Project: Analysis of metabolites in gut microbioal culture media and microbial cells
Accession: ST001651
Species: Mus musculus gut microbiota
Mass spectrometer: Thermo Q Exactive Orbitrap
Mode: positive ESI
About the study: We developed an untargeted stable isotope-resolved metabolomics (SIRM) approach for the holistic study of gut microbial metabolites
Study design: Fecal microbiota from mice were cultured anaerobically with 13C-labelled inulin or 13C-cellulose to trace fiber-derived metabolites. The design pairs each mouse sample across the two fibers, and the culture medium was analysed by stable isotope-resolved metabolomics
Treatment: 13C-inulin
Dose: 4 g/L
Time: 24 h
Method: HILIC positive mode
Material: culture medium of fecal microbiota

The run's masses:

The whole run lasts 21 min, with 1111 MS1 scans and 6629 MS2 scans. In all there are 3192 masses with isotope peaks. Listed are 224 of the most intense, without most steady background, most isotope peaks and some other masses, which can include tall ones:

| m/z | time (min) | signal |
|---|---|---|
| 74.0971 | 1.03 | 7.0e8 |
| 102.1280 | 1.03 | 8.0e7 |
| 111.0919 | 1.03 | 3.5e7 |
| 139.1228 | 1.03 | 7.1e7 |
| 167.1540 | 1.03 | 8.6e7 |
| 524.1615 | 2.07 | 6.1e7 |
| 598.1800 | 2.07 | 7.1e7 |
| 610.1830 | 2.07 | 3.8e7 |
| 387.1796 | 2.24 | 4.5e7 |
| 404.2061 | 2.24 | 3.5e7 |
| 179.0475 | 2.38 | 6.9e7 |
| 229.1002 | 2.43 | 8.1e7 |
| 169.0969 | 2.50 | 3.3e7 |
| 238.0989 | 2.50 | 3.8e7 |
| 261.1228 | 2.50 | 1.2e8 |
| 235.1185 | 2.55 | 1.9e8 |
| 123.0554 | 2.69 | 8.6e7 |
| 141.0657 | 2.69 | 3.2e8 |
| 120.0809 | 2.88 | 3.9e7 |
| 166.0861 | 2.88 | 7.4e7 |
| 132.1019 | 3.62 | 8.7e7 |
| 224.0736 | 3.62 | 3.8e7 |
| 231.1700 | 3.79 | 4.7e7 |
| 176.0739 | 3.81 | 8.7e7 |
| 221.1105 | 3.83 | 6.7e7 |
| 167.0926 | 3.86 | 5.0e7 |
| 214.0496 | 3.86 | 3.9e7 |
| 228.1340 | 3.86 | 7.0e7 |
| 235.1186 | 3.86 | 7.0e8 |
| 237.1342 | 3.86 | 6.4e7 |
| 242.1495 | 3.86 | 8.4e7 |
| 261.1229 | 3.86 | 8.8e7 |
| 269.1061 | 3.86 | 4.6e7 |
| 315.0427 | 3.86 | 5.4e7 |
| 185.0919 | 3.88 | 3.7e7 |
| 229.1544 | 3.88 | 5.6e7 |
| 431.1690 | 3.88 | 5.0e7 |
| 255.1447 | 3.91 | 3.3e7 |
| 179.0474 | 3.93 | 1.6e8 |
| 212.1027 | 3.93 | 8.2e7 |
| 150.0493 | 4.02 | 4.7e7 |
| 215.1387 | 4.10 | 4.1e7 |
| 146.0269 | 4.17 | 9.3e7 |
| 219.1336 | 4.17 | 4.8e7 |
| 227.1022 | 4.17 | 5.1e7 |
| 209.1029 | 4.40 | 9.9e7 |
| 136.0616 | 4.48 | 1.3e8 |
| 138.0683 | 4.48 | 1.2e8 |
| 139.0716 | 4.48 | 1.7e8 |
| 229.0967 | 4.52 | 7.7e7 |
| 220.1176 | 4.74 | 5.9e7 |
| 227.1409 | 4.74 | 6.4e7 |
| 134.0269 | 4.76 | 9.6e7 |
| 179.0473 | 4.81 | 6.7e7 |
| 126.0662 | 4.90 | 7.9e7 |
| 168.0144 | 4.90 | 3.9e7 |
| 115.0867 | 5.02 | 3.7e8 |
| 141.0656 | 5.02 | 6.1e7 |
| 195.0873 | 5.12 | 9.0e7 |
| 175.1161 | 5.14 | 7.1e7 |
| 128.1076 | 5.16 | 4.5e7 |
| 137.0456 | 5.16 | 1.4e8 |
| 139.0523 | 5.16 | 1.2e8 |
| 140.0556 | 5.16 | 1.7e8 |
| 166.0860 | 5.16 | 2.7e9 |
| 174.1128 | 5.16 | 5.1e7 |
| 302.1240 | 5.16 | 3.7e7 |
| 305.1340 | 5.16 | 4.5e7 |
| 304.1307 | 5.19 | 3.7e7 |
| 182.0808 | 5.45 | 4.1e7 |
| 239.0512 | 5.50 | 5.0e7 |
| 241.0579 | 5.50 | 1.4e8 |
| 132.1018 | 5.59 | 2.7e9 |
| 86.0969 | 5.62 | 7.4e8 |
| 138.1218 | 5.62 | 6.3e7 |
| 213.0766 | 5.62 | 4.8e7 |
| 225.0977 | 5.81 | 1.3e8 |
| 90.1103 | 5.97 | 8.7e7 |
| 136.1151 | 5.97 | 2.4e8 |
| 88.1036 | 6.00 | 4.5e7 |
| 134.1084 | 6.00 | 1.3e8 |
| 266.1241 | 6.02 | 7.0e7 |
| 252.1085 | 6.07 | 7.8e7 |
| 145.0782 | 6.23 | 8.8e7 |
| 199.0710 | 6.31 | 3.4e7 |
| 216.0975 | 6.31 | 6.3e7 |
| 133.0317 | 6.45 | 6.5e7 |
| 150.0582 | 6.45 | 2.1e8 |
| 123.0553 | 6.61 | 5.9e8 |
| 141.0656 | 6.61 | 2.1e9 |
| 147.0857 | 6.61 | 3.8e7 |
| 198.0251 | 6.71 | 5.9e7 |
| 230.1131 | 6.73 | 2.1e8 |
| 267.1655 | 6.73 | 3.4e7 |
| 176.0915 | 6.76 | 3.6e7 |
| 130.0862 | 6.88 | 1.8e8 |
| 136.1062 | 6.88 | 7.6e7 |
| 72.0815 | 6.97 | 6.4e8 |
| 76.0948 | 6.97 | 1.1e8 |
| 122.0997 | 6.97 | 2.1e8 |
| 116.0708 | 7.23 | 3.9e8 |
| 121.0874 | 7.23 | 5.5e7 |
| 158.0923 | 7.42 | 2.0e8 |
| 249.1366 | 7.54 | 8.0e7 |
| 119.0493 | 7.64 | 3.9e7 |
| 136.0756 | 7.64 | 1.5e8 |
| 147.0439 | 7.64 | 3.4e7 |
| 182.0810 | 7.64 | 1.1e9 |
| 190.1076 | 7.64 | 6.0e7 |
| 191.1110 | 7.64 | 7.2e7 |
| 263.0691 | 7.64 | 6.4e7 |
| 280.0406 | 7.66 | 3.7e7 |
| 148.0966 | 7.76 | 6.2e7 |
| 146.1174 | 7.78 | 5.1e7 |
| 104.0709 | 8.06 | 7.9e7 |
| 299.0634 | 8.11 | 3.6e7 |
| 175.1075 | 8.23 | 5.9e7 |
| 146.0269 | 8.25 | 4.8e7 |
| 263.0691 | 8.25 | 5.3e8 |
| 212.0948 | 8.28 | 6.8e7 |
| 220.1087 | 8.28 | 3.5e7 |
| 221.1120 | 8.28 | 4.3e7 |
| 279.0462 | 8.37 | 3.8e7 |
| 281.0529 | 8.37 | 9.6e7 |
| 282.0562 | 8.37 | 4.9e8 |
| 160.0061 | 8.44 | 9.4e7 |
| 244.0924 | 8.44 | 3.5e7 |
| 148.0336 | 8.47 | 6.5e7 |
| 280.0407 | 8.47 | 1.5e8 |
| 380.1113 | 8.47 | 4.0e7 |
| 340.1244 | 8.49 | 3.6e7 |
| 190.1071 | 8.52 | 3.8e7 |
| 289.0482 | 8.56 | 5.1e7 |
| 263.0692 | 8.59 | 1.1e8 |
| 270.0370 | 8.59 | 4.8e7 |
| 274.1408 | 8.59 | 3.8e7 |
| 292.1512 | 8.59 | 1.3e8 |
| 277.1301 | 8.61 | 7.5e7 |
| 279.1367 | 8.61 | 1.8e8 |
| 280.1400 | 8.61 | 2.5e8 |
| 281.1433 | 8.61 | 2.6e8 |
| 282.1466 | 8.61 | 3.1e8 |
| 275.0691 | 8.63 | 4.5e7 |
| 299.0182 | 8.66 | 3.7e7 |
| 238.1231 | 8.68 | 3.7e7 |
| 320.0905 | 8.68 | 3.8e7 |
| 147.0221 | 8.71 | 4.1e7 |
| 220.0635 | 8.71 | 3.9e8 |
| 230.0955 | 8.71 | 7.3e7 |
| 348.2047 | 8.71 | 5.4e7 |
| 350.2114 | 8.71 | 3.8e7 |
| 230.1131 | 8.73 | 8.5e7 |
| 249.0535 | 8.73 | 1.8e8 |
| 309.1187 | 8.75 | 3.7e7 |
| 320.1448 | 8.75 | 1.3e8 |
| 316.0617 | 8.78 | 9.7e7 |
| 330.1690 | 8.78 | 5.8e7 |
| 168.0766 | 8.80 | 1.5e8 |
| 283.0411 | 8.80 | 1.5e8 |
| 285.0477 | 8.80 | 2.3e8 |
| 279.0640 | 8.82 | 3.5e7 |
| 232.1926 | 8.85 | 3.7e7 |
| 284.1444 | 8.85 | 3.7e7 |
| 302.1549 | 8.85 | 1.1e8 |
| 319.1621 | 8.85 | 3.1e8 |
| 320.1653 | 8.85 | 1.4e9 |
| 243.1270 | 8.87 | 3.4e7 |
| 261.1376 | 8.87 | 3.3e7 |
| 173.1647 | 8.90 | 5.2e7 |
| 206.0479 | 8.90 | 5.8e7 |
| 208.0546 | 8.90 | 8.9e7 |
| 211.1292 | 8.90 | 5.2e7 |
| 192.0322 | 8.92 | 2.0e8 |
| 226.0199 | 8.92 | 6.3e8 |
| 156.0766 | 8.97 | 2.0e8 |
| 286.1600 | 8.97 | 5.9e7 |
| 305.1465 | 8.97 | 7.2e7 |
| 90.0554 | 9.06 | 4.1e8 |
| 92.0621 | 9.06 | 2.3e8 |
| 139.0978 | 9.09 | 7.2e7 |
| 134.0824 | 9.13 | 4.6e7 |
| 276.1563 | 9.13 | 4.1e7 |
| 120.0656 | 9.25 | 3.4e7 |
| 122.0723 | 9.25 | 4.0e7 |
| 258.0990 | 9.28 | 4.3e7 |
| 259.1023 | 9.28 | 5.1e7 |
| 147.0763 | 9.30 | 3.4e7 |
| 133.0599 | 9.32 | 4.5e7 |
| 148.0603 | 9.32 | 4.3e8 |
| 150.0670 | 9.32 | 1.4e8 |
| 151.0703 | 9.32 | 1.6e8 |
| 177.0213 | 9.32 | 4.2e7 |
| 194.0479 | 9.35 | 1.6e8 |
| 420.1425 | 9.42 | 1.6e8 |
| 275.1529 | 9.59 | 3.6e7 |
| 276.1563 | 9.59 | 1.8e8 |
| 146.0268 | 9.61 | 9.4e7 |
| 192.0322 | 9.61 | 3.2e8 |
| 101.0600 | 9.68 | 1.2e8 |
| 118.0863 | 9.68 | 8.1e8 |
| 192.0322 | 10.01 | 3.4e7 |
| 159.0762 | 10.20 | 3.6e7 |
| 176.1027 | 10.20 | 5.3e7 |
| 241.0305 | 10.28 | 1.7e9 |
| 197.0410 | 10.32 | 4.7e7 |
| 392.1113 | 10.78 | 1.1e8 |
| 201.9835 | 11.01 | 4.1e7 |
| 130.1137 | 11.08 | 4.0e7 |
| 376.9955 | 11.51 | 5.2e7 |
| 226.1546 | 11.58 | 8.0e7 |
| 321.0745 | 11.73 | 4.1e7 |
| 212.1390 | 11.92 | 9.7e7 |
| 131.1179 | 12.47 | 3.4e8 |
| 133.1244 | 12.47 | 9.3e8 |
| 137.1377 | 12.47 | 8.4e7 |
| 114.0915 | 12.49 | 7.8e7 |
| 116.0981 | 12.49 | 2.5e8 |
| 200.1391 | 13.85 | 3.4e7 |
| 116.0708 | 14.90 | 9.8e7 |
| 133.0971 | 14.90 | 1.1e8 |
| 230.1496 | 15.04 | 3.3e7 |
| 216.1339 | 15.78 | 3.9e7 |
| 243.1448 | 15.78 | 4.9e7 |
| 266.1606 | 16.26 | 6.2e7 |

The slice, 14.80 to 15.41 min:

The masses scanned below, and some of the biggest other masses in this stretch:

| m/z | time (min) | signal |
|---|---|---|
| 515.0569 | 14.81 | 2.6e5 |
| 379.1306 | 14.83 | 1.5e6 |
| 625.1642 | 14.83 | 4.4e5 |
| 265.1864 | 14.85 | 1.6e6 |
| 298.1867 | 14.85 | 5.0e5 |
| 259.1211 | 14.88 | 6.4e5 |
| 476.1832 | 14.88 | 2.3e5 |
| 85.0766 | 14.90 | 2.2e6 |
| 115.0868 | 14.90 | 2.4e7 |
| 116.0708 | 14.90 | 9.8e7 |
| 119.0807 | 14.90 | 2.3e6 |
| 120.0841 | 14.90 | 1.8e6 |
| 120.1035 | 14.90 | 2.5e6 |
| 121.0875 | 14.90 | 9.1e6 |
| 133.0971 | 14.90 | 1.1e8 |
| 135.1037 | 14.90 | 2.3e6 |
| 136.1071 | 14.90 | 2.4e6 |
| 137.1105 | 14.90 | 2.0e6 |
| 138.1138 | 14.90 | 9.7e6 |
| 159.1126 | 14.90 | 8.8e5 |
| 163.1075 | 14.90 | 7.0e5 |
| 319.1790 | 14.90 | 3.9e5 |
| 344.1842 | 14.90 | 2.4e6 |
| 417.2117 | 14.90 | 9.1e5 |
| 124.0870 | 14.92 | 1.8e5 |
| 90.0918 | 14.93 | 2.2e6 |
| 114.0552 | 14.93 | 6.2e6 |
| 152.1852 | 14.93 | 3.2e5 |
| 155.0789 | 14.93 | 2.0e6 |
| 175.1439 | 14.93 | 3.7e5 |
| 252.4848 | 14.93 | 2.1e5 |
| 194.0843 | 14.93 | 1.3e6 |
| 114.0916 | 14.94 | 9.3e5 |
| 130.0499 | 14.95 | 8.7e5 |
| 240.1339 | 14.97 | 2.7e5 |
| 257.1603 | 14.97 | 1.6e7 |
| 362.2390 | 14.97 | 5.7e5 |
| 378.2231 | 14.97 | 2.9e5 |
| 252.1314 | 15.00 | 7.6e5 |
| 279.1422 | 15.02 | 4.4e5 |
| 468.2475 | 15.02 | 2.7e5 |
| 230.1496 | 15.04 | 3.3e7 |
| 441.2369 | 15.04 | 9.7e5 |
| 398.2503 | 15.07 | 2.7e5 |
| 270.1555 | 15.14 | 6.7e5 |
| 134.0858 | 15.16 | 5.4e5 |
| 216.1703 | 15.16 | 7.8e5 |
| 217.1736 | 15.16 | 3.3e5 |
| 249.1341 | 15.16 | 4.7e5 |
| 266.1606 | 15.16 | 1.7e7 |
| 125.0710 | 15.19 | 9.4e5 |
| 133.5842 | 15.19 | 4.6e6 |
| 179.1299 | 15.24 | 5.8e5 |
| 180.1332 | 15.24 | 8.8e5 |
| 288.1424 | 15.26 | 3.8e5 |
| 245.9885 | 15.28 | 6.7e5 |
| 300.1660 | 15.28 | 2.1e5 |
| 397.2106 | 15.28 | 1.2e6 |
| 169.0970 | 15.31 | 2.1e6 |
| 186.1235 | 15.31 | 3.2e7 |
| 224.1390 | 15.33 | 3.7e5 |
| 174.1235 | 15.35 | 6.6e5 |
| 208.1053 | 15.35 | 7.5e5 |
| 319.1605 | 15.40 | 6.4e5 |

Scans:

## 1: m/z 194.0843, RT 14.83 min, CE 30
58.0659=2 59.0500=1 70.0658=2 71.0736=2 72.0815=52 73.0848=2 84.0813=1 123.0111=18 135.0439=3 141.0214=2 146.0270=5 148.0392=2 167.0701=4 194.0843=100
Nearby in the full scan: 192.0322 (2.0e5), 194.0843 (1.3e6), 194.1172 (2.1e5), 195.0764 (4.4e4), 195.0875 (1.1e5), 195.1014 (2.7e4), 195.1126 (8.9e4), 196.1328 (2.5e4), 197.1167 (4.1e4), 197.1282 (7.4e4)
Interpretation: Best ion formula, uncertain: C7H16NO3S+.
Assigned peaks: 72.0815: C4H10N+ (loss of C3H6O3S); 123.0111: C3H7O3S+ (loss of C4H9N); 146.0270: C5H8NO2S+; 194.0843: C7H16NO3S+ (precursor)

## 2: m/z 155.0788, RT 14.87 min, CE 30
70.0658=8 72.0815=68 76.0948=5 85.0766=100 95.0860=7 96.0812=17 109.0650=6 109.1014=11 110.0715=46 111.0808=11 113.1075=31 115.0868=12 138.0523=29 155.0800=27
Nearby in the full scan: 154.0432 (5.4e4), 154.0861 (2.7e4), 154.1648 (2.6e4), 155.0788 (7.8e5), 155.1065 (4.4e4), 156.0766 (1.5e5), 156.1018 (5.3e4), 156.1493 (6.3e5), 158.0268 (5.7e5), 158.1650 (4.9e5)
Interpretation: [M+Na]+ of C5H12N2O2, probably Ornithine, NCCCC(N)C(=O)O. Likely class: Carboxylic acids and derivatives. This ion alone may not settle the call.
Assigned peaks: 70.0658: C4H8N+ (loss of CH4NNaO2); 72.0815: C4H10N+ (loss of CH2NNaO2); 85.0766: C4H9N2+ (loss of CH3NaO2); 115.0868: C5H11N2O+ (loss of HNaO); 138.0523: C5H9NNaO2+ (loss of NH3); 155.0800: C5H12N2NaO2+ (precursor)

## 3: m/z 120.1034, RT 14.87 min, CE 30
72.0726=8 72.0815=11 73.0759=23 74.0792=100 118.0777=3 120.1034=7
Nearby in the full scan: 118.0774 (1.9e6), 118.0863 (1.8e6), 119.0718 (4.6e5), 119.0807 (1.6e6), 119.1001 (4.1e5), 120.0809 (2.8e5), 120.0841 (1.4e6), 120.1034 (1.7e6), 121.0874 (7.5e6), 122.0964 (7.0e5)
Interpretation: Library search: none. Formula: undetermined. Low-mass fragments fit 72.0815 C4H10N+.

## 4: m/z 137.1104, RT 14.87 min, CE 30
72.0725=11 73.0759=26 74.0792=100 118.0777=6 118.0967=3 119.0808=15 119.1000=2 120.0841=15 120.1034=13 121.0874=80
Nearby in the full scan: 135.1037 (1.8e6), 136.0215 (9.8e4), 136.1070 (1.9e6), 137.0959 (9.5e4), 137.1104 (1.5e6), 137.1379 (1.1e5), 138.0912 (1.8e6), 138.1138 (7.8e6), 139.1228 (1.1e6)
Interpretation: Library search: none. Formula: undetermined. Losses from the precursor: NH3 to 120.0841.

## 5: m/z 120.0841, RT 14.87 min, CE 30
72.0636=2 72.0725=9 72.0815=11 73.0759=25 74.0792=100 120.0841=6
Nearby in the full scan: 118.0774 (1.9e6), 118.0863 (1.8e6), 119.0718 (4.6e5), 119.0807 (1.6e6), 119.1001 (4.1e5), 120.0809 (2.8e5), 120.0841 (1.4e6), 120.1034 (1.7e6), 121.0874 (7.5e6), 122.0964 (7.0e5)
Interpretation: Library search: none. Formula: undetermined. Losses from the precursor: CH2O2 to 74.0792. Low-mass fragments fit 72.0815 C4H10N+. The spectrum may be mixed.

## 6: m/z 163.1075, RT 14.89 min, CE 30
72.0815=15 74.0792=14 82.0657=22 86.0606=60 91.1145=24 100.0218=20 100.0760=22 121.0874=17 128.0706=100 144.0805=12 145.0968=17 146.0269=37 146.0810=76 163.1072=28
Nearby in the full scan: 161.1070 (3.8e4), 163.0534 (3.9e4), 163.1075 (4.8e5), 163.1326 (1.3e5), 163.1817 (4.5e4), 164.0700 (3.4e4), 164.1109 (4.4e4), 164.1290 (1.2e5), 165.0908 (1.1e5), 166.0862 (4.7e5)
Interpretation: The ion is C6H15N2O3+.
Assigned peaks: 72.0815: C4H10N+ (loss of C2H5NO3); 82.0657: C5H8N+; 86.0606: C4H8NO+ (loss of C2H7NO2); 100.0760: C5H10NO+ (loss of CH5NO2); 128.0706: C6H10NO2+ (loss of H2O + NH3); 145.0968: C6H13N2O2+ (loss of H2O); 146.0810: C6H12NO3+ (loss of NH3); 163.1072: C6H15N2O3+ (precursor)

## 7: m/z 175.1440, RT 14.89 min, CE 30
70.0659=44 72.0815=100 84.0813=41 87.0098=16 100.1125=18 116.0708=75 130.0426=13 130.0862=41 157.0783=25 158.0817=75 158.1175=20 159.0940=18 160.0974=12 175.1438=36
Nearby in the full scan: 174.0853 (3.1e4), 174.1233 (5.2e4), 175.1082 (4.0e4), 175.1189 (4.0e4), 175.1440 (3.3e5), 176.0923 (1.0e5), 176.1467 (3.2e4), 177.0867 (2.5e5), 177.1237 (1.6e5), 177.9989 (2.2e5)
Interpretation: The ion is C8H19N2O2+.
Assigned peaks: 70.0659: C4H8N+ (loss of C4H11NO2); 72.0815: C4H10N+ (loss of C4H9NO2); 84.0813: C5H10N+ (loss of C3H9NO2); 100.1125: C6H14N+ (loss of C2H5NO2); 116.0708: C5H10NO2+ (loss of C3H9N); 130.0862: C6H12NO2+ (loss of C2H7N); 158.1175: C8H16NO2+ (loss of NH3); 175.1438: C8H19N2O2+ (precursor)

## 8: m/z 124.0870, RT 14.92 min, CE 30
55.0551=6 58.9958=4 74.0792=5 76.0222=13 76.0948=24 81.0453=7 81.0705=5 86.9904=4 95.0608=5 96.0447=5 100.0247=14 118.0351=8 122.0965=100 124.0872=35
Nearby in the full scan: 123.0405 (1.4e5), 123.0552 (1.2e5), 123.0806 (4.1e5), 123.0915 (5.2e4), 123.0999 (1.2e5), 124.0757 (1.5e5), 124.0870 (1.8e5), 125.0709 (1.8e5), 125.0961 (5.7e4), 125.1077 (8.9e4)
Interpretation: Best ion formula, uncertain: C6H10N3+. The call may need more than this one scan.

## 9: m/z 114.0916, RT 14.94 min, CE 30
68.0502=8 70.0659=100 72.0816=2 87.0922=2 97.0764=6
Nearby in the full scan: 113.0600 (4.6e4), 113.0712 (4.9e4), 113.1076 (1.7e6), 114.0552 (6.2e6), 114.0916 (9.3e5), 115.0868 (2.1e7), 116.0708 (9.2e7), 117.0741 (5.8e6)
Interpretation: Likely formula C6H11NO ([M+H]+, ion C6H12NO+). The spectrum may be mixed.
Assigned peaks: 68.0502: C4H6N+ (loss of C2H6O); 70.0659: C4H8N+ (loss of C2H4O)

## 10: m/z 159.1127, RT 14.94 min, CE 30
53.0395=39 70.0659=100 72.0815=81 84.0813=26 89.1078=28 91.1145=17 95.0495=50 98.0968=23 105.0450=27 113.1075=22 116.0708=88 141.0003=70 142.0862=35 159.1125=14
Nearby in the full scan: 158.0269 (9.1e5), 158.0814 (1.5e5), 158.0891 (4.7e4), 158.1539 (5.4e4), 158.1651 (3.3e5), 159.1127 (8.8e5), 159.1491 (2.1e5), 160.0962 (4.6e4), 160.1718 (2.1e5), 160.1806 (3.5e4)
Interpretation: Likely formula C7H14N2O2 ([M+H]+, ion C7H15N2O2+).
Assigned peaks: 53.0395: C4H5+ (loss of C3H10N2O2); 70.0659: C4H8N+ (loss of C3H7NO2); 72.0815: C4H10N+ (loss of C3H5NO2); 84.0813: C5H10N+ (loss of C2H5NO2); 89.1078: C4H13N2+ (loss of C3H2O2); 95.0495: C6H7O+; 98.0968: C6H12N+ (loss of CH3NO2); 113.1075: C6H13N2+ (loss of CH2O2); 116.0708: C5H10NO2+ (loss of C2H5N); 142.0862: C7H12NO2+ (loss of NH3); 159.1125: C7H15N2O2+ (precursor)
Candidates for C7H14N2O2 [M+H]+, with the chance of each: CC(=O)C(=O)NCCCCN (in silico), p=13%; NCCCCNC(=O)C=CO (in silico), p=3%; not listed, p=84%

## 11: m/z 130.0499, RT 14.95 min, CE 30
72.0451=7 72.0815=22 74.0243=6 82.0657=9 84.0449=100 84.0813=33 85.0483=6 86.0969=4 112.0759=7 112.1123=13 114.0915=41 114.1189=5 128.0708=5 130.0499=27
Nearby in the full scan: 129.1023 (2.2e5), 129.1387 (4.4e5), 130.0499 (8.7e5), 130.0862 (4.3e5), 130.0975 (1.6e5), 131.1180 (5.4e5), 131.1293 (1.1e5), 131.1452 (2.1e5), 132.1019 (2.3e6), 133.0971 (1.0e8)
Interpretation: Likely formula C5H7NO3 ([M+H]+, ion C5H8NO3+).

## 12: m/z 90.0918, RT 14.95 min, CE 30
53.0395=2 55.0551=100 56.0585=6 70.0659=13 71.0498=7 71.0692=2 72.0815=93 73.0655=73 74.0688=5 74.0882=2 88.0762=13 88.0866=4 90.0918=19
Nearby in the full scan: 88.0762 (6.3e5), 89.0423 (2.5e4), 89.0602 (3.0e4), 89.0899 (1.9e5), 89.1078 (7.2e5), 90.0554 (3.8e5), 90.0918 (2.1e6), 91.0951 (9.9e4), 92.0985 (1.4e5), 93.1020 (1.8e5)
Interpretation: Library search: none. Formula: undetermined. Losses from the precursor: NH3 to 73.0655, H2O to 72.0815, H2O + NH3 to 55.0551. Low-mass fragments fit 88.0762 C4H10NO+, 73.0655 C4H9O+, 72.0815 C4H10N+.

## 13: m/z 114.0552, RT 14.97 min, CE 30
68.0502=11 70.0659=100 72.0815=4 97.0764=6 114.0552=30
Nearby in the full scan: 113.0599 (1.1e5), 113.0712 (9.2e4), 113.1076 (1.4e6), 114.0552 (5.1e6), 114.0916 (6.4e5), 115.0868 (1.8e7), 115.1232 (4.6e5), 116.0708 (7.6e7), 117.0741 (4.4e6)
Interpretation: Likely formula C5H7NO2 ([M+H]+, ion C5H8NO2+). Likely class: Carboxylic acids and derivatives.
Assigned peaks: 68.0502: C4H6N+ (loss of CH2O2); 70.0659: C4H8N+ (loss of CO2); 114.0552: C5H8NO2+ (precursor)
Candidates for C5H7NO2 [M+H]+, with the chance of each: 3,4-Dihydro-2H-pyrrole-5-carboxylic acid, O=C(O)C1=NCCC1, p=43%; not listed, p=57%

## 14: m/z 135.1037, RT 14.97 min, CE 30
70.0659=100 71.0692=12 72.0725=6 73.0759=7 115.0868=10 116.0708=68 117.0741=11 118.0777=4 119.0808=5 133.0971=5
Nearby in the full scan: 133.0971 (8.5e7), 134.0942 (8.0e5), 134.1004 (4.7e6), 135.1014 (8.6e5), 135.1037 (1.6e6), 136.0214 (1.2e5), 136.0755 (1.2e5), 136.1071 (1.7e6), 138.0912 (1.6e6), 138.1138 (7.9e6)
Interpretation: [M+H]+ of C5H12N2O2, probably Ornithine, NCCCC(N)C(=O)O. Likely class: Carboxylic acids and derivatives. What was isolated is the M+2 isotope of that ion.

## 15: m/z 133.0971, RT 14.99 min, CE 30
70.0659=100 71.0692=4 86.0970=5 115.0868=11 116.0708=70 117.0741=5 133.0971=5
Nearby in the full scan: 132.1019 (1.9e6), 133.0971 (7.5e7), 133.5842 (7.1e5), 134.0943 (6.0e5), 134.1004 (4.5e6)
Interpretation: Appears at about the same time as scan 2, and the two masses fit one molecule, C5H12N2O2, as [M+Na]+ there and [M+H]+ here. [M+H]+ of C5H12N2O2, probably Ornithine, NCCCC(N)C(=O)O. Likely class: Carboxylic acids and derivatives.
Assigned peaks: 70.0659: C4H8N+ (loss of CH5NO2); 115.0868: C5H11N2O+ (loss of H2O); 116.0708: C5H10NO2+ (loss of NH3); 133.0971: C5H13N2O2+ (precursor)
Candidates for C5H12N2O2 [M+H]+, with the chance of each: Ornithine, NCCCC(N)C(=O)O, p=83%; not listed, p=17%

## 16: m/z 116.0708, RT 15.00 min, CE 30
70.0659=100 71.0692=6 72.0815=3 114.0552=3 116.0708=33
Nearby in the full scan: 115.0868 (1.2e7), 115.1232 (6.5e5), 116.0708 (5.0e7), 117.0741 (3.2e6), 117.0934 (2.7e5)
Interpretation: Tentatively Proline, O=C(O)C1CCCN1 or a related isomer (C5H9NO2, [M+H]+). Likely class: Carboxylic acids and derivatives.
Assigned peaks: 70.0659: C4H8N+ (loss of CH2O2); 116.0708: C5H10NO2+ (precursor)
Candidates for C5H9NO2 [M+H]+, with the chance of each: Proline, O=C(O)C1CCCN1, p=40%; not listed, p=60%

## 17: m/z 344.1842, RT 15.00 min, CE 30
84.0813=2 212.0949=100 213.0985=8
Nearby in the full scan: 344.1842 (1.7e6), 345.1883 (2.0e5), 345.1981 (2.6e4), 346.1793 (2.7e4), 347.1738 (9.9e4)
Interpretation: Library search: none. Formula: undetermined.

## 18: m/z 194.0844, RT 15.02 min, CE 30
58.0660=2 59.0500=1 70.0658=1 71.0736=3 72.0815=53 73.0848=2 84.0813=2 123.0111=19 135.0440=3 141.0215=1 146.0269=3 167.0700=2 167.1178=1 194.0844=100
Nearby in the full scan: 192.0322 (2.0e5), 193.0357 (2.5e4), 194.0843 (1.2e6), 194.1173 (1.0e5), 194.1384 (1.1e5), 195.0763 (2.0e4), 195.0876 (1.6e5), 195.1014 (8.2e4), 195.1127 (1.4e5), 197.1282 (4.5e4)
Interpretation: Best ion formula, uncertain: C7H16NO3S+.
Assigned peaks: 58.0660: C3H8N+ (loss of C4H8O3S); 72.0815: C4H10N+ (loss of C3H6O3S); 123.0111: C3H7O3S+ (loss of C4H9N); 146.0269: C5H8NO2S+; 194.0844: C7H16NO3S+ (precursor)

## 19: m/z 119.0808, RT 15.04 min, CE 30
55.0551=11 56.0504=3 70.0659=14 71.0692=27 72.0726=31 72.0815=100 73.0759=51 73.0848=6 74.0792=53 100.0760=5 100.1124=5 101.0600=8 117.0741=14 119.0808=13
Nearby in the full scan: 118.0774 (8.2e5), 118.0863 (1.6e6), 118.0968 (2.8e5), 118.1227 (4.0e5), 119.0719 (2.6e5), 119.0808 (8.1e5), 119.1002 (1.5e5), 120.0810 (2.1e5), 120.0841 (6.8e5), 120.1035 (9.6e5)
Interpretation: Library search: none. Formula: undetermined. Losses from the precursor: CH2O2 to 73.0759. Low-mass fragments fit 73.0759 C3H9N2+, 72.0815 C4H10N+.

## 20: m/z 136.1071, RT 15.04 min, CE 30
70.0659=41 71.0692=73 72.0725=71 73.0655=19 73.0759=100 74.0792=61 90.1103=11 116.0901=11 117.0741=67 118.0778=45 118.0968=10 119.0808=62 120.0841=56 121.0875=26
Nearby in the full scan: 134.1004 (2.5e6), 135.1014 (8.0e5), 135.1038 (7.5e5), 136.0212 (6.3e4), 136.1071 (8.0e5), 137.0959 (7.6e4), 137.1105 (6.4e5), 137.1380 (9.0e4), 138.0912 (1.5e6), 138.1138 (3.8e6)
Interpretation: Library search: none. Formula: undetermined. Losses from the precursor: NH3 to 119.0808, H2O to 118.0968. Low-mass fragments fit 73.0759 C3H9N2+.

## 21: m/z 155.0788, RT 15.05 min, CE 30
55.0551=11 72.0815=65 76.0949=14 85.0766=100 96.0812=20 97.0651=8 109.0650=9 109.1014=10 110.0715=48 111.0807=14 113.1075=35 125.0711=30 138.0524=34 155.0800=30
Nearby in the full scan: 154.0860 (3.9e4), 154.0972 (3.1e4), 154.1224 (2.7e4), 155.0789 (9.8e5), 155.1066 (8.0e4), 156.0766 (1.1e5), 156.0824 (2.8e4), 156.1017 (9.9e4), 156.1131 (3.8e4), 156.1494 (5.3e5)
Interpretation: [M+Na]+ of C5H12N2O2, probably Ornithine, NCCCC(N)C(=O)O. Likely class: Carboxylic acids and derivatives. This ion alone may not settle the call.
Assigned peaks: 55.0551: C4H7+ (loss of CH5N2NaO2); 72.0815: C4H10N+ (loss of CH2NNaO2); 85.0766: C4H9N2+ (loss of CH3NaO2); 138.0524: C5H9NNaO2+ (loss of NH3); 155.0800: C5H12N2NaO2+ (precursor)

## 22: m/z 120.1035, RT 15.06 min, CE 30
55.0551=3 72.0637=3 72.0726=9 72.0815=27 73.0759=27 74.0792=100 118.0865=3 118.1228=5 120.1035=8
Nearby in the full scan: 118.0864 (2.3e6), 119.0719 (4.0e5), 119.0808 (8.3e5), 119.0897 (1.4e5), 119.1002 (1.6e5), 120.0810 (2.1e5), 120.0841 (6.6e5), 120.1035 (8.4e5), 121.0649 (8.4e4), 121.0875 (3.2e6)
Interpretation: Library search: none. Formula: undetermined. Low-mass fragments fit 72.0815 C4H10N+. The spectrum may be mixed.

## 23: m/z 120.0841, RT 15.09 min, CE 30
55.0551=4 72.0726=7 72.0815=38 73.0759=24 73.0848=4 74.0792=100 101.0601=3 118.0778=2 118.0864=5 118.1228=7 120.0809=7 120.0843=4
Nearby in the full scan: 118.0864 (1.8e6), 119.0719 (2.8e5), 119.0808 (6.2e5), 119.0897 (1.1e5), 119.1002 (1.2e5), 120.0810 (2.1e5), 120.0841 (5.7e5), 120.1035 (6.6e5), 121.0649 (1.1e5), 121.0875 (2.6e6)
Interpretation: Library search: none. Formula: undetermined. Losses from the precursor: CH2O2 to 74.0792, CH4S to 72.0815. Low-mass fragments fit 72.0815 C4H10N+. The spectrum may be mixed.

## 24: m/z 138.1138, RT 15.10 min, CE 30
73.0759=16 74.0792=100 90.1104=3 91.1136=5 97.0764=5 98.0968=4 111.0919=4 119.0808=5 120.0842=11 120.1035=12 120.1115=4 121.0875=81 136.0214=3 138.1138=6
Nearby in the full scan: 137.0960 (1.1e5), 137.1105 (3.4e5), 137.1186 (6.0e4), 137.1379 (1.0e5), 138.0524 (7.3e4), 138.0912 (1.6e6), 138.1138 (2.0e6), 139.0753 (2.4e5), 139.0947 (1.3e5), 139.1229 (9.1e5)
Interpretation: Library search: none. Formula: undetermined. Losses from the precursor: NH3 to 121.0875, H2O to 120.1035. Low-mass fragments fit 97.0764 C5H9N2+, 73.0759 C3H9N2+.

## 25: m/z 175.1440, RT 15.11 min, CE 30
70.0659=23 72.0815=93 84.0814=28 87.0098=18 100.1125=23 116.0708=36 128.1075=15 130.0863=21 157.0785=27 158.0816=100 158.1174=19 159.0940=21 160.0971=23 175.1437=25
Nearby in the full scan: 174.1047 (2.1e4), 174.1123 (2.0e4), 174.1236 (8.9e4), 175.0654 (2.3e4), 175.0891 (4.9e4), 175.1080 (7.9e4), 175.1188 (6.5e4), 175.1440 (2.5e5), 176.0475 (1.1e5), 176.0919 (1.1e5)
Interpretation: Likely formula C8H18N2O2 ([M+H]+, ion C8H19N2O2+). The spectrum may be mixed.
Assigned peaks: 70.0659: C4H8N+ (loss of C4H11NO2); 72.0815: C4H10N+ (loss of C4H9NO2); 84.0814: C5H10N+ (loss of C3H9NO2); 100.1125: C6H14N+ (loss of C2H5NO2); 116.0708: C5H10NO2+ (loss of C3H9N); 128.1075: C7H14NO+ (loss of CH5NO); 130.0863: C6H12NO2+ (loss of C2H7N); 158.1174: C8H16NO2+ (loss of NH3); 175.1437: C8H19N2O2+ (precursor)

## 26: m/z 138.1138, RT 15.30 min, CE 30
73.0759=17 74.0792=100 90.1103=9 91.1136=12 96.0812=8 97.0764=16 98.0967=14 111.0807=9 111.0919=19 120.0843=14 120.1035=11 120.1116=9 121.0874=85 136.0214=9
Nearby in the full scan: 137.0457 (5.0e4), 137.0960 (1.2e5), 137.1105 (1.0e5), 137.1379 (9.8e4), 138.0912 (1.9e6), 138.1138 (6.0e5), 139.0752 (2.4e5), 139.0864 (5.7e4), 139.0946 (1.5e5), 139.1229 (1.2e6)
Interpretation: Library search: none. Formula: undetermined. Losses from the precursor: NH3 to 121.0874. Low-mass fragments fit 111.0919 C6H11N2+, 98.0967 C6H12N+, 97.0764 C5H9N2+, 96.0812 C6H10N+, 73.0759 C3H9N2+. The spectrum may be mixed.

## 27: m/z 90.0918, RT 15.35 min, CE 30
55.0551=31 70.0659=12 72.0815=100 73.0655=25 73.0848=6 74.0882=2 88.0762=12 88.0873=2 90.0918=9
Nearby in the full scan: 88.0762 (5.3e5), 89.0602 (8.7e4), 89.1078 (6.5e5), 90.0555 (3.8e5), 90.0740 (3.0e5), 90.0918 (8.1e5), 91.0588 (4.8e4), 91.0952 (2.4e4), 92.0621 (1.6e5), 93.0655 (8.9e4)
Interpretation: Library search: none. Formula: undetermined. Losses from the precursor: NH3 to 73.0655, H2O to 72.0815, H2O + NH3 to 55.0551. Low-mass fragments fit 88.0762 C4H10NO+, 73.0655 C4H9O+, 72.0815 C4H10N+.

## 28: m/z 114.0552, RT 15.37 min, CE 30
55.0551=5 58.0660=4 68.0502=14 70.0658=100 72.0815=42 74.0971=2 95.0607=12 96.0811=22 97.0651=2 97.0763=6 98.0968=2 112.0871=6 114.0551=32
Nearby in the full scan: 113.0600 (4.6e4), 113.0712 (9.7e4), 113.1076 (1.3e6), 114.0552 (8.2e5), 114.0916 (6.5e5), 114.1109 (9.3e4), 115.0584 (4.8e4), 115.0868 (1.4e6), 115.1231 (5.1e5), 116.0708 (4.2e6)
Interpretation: Likely formula C5H7NO2 ([M+H]+, ion C5H8NO2+).
Assigned peaks: 55.0551: C4H7+ (loss of CHNO2); 58.0660: C3H8N+ (loss of C2O2); 68.0502: C4H6N+ (loss of CH2O2); 70.0658: C4H8N+ (loss of CO2); 114.0551: C5H8NO2+ (precursor)

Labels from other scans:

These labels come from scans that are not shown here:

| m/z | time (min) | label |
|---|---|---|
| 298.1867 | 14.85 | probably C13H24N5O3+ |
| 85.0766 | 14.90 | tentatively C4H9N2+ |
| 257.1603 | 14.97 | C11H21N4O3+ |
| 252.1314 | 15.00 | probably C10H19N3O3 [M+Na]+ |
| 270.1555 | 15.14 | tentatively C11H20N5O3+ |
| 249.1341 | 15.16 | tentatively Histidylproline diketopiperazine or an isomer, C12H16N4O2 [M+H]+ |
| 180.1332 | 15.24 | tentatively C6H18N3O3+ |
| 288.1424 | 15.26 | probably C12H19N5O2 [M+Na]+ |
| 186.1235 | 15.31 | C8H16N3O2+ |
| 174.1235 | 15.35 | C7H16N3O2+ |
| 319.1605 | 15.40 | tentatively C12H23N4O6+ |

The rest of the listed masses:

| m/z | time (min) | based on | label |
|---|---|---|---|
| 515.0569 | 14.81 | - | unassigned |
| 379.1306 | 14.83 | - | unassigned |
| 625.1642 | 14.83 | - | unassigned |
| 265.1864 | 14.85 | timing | probably [2M+H]+ of the molecule that gives 133.0971 (likely Ornithine) |
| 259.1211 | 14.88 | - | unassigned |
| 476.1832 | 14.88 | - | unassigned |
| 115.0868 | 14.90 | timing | probably [M+H-H2O]+ of the molecule that gives 133.0971 (likely Ornithine) |
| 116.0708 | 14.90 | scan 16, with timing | tentatively Proline or an isomer, C5H9NO2 [M+H]+, though it may just be [M+H-NH3]+ of the molecule that gives 133.0971 (likely Ornithine) |
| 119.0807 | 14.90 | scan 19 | unassigned |
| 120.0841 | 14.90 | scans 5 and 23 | unassigned |
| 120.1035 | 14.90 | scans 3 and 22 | unassigned |
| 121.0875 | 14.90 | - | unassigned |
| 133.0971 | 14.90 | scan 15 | likely Ornithine, C5H12N2O2 [M+H]+ |
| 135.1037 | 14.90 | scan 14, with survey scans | probably an isotope peak of 133.0971 |
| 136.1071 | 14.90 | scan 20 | unassigned |
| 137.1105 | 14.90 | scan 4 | unassigned |
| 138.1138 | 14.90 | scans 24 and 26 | unassigned |
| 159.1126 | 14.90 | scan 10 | probably C7H14N2O2 [M+H]+ |
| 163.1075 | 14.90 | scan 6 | C6H15N2O3+ |
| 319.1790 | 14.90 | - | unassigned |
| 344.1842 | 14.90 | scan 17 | unassigned |
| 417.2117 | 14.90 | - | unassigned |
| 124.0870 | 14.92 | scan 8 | tentatively C6H10N3+ |
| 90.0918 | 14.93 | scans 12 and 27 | unassigned |
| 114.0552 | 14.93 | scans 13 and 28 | probably C5H7NO2 [M+H]+ |
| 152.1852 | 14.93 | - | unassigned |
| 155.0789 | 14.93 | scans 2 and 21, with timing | probably [M+Na]+ of the molecule that gives 133.0971 (likely Ornithine) |
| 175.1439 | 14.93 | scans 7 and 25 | probably C8H18N2O2 [M+H]+ (the spectrum may be mixed) |
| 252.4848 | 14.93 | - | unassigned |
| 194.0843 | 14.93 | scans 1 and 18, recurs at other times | tentatively C7H16NO3S+ (perhaps background, or a peak's tail) |
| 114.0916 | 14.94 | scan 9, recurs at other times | probably C6H11NO [M+H]+ (the spectrum may be mixed) (perhaps background, or a peak's tail) |
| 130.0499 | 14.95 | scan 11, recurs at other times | probably C5H7NO3 [M+H]+ (perhaps background, or a peak's tail) |
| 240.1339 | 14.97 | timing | probably [M+H-NH3]+ of the molecule that gives 257.1603 (C11H20N4O3) |
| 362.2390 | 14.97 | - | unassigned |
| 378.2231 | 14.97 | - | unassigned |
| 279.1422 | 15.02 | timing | probably [M+Na]+ of the molecule that gives 257.1603 (C11H20N4O3) |
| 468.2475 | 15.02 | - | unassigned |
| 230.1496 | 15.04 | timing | probably [M+H]+ of the molecule that gives 252.1314 (C10H19N3O3) |
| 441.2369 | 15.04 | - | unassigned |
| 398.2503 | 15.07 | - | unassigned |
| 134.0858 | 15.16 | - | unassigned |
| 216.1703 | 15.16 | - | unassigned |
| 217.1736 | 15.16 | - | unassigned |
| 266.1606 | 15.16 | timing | probably [M+NH4]+ of the molecule that gives 249.1341 (tentatively Histidylproline diketopiperazine or an isomer) |
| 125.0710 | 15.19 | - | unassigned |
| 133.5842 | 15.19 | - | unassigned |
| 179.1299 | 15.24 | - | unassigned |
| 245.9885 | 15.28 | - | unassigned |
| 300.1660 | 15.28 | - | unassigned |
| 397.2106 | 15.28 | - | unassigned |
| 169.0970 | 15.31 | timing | probably [M+H-NH3]+ of the molecule that gives 186.1235 (C8H15N3O2) |
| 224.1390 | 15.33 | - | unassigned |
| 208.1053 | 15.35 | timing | probably [M+Na]+ of the molecule that gives 186.1235 (C8H15N3O2) |

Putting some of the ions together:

- At 14.90 min, 4 masses probably come from one molecule, likely Ornithine (C5H12N2O2): 133.0971 [M+H]+, 155.0789 [M+Na]+, 115.0868 [M+H-H2O]+ and 265.1864 [2M+H]+.
- At 14.97 min, 3 masses probably come from one molecule, C11H20N4O3: 257.1603 [M+H]+, 279.1422 [M+Na]+ and 240.1339 [M+H-NH3]+.
- At 15.00 min, 2 masses probably come from one molecule, C10H19N3O3: 252.1314 [M+Na]+ and 230.1496 [M+H]+.
- At 15.16 min, 2 masses probably come from one molecule, tentatively Histidylproline diketopiperazine or an isomer (C12H16N4O2): 249.1341 [M+H]+ and 266.1606 [M+NH4]+.
- At 15.31 min, 3 masses probably come from one molecule, C8H15N3O2: 186.1235 [M+H]+, 208.1053 [M+Na]+ and 169.0970 [M+H-NH3]+.